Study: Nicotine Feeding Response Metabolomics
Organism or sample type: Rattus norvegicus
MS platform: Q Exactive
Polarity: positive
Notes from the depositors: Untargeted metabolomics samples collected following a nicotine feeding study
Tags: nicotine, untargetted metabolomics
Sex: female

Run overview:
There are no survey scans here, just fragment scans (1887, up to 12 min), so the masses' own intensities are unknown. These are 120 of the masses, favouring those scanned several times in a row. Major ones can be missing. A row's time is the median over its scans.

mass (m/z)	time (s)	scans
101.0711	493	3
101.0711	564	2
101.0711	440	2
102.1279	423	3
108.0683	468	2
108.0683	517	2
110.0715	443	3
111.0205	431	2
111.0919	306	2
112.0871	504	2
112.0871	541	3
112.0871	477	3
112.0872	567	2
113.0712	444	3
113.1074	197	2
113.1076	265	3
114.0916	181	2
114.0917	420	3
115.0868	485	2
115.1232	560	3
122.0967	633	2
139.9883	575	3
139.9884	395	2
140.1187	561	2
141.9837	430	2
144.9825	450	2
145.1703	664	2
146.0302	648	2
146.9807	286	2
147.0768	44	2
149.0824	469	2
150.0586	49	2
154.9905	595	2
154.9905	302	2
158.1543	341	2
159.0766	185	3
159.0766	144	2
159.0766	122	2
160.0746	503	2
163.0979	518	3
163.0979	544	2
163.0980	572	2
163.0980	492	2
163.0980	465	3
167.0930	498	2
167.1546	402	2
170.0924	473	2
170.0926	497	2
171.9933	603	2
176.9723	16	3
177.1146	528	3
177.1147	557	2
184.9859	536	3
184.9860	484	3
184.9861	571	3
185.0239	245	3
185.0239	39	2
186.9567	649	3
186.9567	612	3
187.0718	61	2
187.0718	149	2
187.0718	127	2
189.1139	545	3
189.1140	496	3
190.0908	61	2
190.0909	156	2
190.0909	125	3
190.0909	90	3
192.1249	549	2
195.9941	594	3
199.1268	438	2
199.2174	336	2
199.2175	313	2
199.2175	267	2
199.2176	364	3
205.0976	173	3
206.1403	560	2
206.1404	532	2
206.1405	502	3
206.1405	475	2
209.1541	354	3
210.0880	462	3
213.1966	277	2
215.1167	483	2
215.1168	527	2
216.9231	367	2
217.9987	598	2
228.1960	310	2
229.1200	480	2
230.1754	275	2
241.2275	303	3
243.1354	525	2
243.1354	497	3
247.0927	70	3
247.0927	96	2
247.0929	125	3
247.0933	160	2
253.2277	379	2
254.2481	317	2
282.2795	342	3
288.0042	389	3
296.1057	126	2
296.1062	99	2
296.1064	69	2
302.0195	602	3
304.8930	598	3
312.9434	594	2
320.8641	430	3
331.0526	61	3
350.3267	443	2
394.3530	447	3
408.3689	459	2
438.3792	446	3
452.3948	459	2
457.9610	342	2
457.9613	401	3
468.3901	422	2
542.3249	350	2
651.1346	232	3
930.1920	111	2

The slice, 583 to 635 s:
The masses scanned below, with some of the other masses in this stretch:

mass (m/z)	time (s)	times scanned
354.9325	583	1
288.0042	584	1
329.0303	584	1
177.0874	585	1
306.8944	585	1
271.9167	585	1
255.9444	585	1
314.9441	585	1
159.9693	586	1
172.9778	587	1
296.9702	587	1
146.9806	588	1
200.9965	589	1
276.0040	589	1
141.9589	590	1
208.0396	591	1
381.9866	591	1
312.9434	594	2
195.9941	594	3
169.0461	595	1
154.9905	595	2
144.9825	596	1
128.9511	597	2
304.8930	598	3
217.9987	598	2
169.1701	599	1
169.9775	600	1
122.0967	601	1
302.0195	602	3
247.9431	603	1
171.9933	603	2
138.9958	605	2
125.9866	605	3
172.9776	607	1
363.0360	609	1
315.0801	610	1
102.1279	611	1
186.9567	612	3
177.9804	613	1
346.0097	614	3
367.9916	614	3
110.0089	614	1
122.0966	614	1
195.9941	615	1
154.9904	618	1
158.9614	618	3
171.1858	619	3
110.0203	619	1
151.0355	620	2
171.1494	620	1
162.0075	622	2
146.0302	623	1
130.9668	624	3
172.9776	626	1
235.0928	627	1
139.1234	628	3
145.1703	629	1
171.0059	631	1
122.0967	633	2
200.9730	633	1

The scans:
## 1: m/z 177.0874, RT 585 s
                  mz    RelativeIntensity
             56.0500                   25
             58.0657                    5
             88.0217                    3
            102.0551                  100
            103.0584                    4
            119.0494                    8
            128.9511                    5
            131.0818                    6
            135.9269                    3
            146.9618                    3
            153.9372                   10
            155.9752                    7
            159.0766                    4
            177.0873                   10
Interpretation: Likely formula C6H12N2O4 ([M+H]+, ion C6H13N2O4+). Class: Carboxylic acids and derivatives. This scan alone may not settle the call.
Peak assignments:
  177.0873: C6H13N2O4+ precursor
  131.0818: C5H11N2O2+
  102.0551: C4H8NO2+
  58.0657: C3H8N+
  56.0500: C3H6N+
Possible structures for C6H12N2O4 [M+H]+ (probability):
  Ethylenediaminediacetic acid, O=C(O)CNCCNCC(=O)O (0.41)
  2-amino-3-(carboxymethylamino)butanoic acid, CC(NCC(=O)O)C(N)C(=O)O (0.23)
  2-amino-4-(2-aminoacetyl)oxybutanoic acid, NCC(=O)OCCC(N)C(=O)O (0.05)
  none of these (0.31)

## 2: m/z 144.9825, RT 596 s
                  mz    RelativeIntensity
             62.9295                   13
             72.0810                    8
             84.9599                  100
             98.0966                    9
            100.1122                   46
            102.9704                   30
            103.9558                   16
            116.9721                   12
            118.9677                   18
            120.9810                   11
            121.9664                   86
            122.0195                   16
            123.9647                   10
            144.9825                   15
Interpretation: Likely inorganic or metal-containing ion.

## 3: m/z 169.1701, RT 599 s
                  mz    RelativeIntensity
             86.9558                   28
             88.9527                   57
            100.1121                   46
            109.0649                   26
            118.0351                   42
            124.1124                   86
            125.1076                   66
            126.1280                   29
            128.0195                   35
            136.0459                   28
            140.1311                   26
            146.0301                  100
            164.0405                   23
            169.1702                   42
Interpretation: Best ion formula, uncertain: C10H21N2+. This spectrum alone may not be enough to confirm it. Much of the strong signal is not assigned to this ion.

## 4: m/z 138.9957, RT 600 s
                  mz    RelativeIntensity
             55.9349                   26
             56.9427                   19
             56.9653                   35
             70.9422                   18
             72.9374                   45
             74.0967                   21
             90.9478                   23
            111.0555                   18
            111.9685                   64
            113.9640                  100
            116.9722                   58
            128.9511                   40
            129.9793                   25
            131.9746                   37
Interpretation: Likely inorganic or metal-containing ion.

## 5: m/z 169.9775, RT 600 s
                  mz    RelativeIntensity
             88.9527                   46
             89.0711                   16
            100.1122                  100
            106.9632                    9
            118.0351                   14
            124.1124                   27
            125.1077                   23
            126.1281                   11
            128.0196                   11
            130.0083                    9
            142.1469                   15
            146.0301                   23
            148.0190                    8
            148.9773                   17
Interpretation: Reads as iron adduct ion (FeC4H6N2O2+). This scan alone may not settle the call.

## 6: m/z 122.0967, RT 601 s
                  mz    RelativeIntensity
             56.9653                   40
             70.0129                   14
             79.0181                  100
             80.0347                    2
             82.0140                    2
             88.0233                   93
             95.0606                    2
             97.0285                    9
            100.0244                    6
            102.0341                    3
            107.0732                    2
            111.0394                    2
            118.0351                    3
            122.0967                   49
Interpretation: Best ion formula, uncertain: C8H12N+. This spectrum alone may not be enough to confirm it. Much of the strong signal is not assigned to this ion.

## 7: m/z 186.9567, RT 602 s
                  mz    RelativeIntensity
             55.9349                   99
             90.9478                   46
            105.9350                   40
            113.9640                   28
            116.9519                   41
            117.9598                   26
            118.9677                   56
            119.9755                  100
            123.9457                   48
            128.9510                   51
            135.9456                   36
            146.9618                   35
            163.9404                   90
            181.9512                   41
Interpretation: Likely inorganic or metal-containing ion.

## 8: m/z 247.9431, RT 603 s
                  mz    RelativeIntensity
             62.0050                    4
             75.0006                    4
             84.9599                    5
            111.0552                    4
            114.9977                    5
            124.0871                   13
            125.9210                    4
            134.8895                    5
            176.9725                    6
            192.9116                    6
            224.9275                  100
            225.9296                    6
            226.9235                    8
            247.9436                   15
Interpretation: Likely inorganic or metal-containing ion.

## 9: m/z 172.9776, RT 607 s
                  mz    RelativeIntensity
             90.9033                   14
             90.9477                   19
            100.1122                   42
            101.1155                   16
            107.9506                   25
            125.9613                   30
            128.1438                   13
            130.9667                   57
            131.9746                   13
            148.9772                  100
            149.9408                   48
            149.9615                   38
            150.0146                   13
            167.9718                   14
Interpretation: Likely inorganic or metal-containing ion.

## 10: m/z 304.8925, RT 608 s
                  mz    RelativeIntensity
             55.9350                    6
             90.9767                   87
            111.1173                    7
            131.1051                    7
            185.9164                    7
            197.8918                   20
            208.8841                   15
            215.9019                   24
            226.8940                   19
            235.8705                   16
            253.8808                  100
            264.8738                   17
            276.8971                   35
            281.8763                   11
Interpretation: Likely inorganic or metal-containing ion.

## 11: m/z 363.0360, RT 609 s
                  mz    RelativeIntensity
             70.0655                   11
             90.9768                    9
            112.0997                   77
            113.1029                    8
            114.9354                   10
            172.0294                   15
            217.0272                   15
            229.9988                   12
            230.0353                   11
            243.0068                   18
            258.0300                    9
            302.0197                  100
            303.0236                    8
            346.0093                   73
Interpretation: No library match. Candidate ion formulas, none certain: C10H17KN2O8P+ 0.72; C14H13ClN2NaO6+ 0.12. The first would be C10H17N2O8P as [M+K]+. Assuming C10H17KN2O8P+: peaks explained: 346.0093 C10H14KNO8P+, 302.0197 C9H14KNO6P+, 258.0300 C8H14KNO4P+, 243.0068 C9H8O6P+, 230.0353 C7H14KNO3P+, 229.9988 C6H10KNO4P+, 217.0272 C8H10O5P+, 70.0655 C4H8N+. Losses from the precursor: NH3 to 346.0093.

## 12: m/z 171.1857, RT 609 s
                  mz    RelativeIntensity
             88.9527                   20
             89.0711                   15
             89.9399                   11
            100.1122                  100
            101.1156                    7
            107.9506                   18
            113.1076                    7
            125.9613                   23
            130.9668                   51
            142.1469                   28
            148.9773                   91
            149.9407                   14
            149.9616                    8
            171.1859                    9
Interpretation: Likely formula C10H22N2 ([M+H]+, ion C10H23N2+). Much of the strong signal is not assigned to this ion.

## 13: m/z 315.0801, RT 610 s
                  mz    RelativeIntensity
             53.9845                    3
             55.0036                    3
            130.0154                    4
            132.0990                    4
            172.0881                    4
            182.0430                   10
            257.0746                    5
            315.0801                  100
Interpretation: [M+Na]+ of C10H16N2O8; best candidate, uncertain: EDTA, O=C(O)CN(CCN(CC(=O)O)CC(=O)O)CC(=O)O. Class: Carboxylic acids and derivatives.
Peak assignments:
  315.0801: C10H16N2NaO8+ precursor
  257.0746: C8H14N2NaO6+
  182.0430: C6H9NNaO4+
Possible structures for C10H16N2O8 [M+Na]+ (probability):
  EDTA, O=C(O)CN(CCN(CC(=O)O)CC(=O)O)CC(=O)O (0.64)
  none of these (0.36)

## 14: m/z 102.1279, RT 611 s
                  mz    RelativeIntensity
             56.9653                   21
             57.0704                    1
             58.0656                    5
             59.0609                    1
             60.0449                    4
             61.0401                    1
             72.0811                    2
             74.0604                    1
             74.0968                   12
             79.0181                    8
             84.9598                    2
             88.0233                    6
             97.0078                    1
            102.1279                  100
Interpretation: Likely formula C6H15N ([M+H]+, ion C6H16N+).

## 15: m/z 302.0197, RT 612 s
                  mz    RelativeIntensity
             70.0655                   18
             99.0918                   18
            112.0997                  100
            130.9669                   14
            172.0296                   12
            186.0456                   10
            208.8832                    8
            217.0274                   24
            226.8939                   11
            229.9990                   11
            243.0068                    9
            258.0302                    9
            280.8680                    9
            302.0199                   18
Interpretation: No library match. Formula: undetermined. Small ions: 99.0918 C5H11N2+, 70.0655 C4H8N+.

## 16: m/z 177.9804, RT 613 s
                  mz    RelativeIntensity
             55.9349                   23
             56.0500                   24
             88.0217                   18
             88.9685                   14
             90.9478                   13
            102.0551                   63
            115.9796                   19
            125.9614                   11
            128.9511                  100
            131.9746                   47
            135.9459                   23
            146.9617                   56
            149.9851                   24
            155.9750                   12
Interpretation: Likely inorganic or metal-containing ion.

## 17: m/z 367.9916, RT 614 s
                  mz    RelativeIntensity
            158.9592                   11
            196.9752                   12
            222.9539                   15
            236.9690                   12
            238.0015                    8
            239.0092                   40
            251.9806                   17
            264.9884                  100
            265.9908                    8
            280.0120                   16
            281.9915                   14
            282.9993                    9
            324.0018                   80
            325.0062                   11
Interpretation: Likely metal adduct ion.

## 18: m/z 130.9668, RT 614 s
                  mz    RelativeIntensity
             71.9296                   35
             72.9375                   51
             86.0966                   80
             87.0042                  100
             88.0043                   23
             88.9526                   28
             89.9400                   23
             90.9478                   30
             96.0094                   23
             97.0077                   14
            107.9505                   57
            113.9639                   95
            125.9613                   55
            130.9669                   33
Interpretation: Reads as iron adduct ion (FeC2H5NO2+).

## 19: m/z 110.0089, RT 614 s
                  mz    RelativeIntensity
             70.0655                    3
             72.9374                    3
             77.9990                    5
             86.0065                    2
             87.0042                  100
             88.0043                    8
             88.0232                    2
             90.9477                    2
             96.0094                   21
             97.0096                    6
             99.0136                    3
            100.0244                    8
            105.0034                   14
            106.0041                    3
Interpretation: Reads as magnesium adduct ion (MgC3H4NO2+).

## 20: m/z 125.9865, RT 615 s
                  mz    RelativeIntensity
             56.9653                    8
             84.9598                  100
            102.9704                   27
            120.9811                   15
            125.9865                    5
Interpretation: Reads as calcium adduct ion (CaC3H4NO2+).

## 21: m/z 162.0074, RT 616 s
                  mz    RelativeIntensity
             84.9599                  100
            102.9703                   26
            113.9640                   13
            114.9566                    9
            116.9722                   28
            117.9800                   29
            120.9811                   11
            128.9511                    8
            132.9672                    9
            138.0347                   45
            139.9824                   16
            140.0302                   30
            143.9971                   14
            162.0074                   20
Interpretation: Likely inorganic or metal-containing ion.

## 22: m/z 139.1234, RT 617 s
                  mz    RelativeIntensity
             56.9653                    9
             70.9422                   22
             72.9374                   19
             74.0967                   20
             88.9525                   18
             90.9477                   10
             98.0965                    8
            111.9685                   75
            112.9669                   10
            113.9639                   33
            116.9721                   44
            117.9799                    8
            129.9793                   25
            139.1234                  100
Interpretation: Best ion formula, uncertain: C8H15N2+. This spectrum alone may not be enough to confirm it. Much of the strong signal is not assigned to this ion.

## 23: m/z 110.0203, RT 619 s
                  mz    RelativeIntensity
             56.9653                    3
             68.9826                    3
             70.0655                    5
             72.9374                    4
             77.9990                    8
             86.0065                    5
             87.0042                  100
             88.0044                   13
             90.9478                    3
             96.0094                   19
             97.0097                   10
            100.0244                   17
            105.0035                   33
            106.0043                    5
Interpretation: Likely inorganic or metal-containing ion.

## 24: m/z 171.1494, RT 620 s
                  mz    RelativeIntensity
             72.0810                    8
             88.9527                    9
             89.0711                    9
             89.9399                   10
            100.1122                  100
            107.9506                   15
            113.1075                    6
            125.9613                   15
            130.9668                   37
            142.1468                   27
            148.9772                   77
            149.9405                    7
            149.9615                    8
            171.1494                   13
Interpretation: Likely formula C9H18N2O ([M+H]+, ion C9H19N2O+). Much of the strong signal is not assigned to this ion.

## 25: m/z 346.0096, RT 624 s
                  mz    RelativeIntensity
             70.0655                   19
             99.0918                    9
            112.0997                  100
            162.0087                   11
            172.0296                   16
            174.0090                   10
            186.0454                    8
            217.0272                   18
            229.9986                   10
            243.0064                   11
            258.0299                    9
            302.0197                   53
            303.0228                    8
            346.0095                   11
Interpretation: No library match. Formula: undetermined. Losses from the precursor: CO2 to 302.0197. Small ions: 99.0918 C5H11N2+, 70.0655 C4H8N+.

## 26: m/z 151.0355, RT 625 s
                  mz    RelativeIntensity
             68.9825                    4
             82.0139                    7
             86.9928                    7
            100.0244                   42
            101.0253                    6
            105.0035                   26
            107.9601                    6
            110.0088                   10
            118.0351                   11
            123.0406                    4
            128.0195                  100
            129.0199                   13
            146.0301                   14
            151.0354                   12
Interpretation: Reads as magnesium adduct ion (MgC5H7N2O2+).

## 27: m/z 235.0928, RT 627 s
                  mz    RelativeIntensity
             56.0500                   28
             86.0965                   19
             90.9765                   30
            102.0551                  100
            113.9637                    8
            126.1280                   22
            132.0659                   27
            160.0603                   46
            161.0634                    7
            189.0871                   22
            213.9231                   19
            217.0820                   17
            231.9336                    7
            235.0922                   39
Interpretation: Likely Ethylenediaminetriacetic acid, O=C(O)CNCCN(CC(=O)O)CC(=O)O (C8H14N2O6, [M+H]+).
Peak assignments:
  235.0922: C8H15N2O6+ precursor
  217.0820: C8H13N2O5+
  189.0871: C7H13N2O4+
  160.0603: C6H10NO4+ (piece *CCN(CC(=O)O)CC(=O)O)
  132.0659: C5H10NO3+
  102.0551: C4H8NO2+ (piece *CCNCC(=O)O)
  86.0965: C5H12N+
  56.0500: C3H6N+
Possible structures for C8H14N2O6 [M+H]+ (probability):
  Ethylenediaminetriacetic acid, O=C(O)CNCCN(CC(=O)O)CC(=O)O (0.73)
  none of these (0.27)

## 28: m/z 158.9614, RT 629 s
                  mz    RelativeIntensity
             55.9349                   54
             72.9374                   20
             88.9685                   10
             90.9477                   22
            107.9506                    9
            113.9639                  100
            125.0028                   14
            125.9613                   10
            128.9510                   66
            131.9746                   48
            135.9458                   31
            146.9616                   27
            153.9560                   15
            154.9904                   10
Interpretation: Likely salt cluster ion.

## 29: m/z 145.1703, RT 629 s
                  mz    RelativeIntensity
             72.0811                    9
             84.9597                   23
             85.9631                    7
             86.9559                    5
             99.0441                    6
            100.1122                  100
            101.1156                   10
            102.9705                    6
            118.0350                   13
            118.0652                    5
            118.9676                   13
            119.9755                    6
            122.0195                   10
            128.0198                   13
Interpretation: Likely formula C8H20N2 ([M+H]+, ion C8H21N2+).
Peak assignments:
  100.1122: C6H14N+
  72.0811: C4H10N+

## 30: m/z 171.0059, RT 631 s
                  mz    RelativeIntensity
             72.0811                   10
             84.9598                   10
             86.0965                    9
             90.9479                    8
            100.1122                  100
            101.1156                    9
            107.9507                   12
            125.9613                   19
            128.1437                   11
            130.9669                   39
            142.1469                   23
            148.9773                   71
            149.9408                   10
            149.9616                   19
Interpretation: Likely inorganic or metal-containing ion.

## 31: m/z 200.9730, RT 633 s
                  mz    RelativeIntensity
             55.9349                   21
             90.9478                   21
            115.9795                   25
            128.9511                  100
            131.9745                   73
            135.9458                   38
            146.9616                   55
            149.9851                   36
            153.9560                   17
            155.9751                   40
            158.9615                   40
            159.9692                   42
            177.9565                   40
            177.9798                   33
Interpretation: Reads as iron adduct ion (FeC5H7NO4+).

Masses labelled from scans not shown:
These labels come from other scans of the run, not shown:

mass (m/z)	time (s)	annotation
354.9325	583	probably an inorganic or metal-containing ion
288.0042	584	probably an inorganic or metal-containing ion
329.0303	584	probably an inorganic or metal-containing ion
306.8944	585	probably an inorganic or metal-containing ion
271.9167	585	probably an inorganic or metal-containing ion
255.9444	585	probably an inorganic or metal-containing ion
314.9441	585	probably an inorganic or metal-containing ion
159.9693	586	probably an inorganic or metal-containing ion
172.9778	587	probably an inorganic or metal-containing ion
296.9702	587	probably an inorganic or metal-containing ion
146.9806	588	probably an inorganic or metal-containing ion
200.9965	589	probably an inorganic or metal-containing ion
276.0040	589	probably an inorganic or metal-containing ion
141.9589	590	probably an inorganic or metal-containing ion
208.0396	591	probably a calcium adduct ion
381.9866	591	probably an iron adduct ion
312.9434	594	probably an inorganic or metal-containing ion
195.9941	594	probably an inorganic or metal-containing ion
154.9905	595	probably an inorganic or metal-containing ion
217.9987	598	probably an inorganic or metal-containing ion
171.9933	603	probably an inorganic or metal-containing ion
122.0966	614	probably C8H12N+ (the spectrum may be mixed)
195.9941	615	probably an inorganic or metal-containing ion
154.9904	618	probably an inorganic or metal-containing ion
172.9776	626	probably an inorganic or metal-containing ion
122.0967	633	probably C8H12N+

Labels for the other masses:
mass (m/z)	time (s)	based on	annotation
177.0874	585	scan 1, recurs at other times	probably C6H12N2O4 [M+H]+ (perhaps background, or a peak's tail)
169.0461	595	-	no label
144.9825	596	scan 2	probably an inorganic or metal-containing ion
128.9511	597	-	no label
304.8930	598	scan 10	probably an inorganic or metal-containing ion
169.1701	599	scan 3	tentatively C10H21N2+ (the spectrum may be mixed)
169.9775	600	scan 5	probably an iron adduct ion
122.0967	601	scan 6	tentatively C8H12N+ (the spectrum may be mixed)
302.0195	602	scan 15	no label
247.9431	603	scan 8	probably an inorganic or metal-containing ion
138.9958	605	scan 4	probably an inorganic or metal-containing ion
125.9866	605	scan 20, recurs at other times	probably a calcium adduct ion (perhaps background, or a peak's tail)
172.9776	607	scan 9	probably an inorganic or metal-containing ion
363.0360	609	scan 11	no label
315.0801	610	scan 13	tentatively EDTA, C10H16N2O8 [M+Na]+, usually a lab contaminant
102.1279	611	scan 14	probably C6H15N [M+H]+
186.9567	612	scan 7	probably an inorganic or metal-containing ion
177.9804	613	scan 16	probably an inorganic or metal-containing ion
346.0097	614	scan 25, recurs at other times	no label (perhaps background, or a peak's tail)
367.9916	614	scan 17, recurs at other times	probably a metal adduct ion (perhaps background, or a peak's tail)
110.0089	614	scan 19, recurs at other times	probably a magnesium adduct ion (perhaps background, or a peak's tail)
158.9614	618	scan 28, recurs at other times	probably a salt cluster ion (perhaps background, or a peak's tail)
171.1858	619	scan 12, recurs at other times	probably C10H22N2 [M+H]+ (the spectrum may be mixed) (perhaps background, or a peak's tail)
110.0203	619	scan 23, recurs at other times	probably an inorganic or metal-containing ion (perhaps background, or a peak's tail)
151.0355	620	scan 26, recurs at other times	probably a magnesium adduct ion (perhaps background, or a peak's tail)
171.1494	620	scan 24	probably C9H18N2O [M+H]+ (the spectrum may be mixed)
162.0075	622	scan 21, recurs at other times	probably an inorganic or metal-containing ion (perhaps background, or a peak's tail)
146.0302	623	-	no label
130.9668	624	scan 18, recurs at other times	probably an iron adduct ion (perhaps background, or a peak's tail)
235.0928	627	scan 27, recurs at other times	likely Ethylenediaminetriacetic acid, C8H14N2O6 [M+H]+ (perhaps background, or a peak's tail)
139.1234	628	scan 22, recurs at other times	tentatively C8H15N2+ (the spectrum may be mixed) (perhaps background, or a peak's tail)
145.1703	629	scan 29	probably C8H20N2 [M+H]+
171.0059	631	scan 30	probably an inorganic or metal-containing ion
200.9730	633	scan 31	probably an iron adduct ion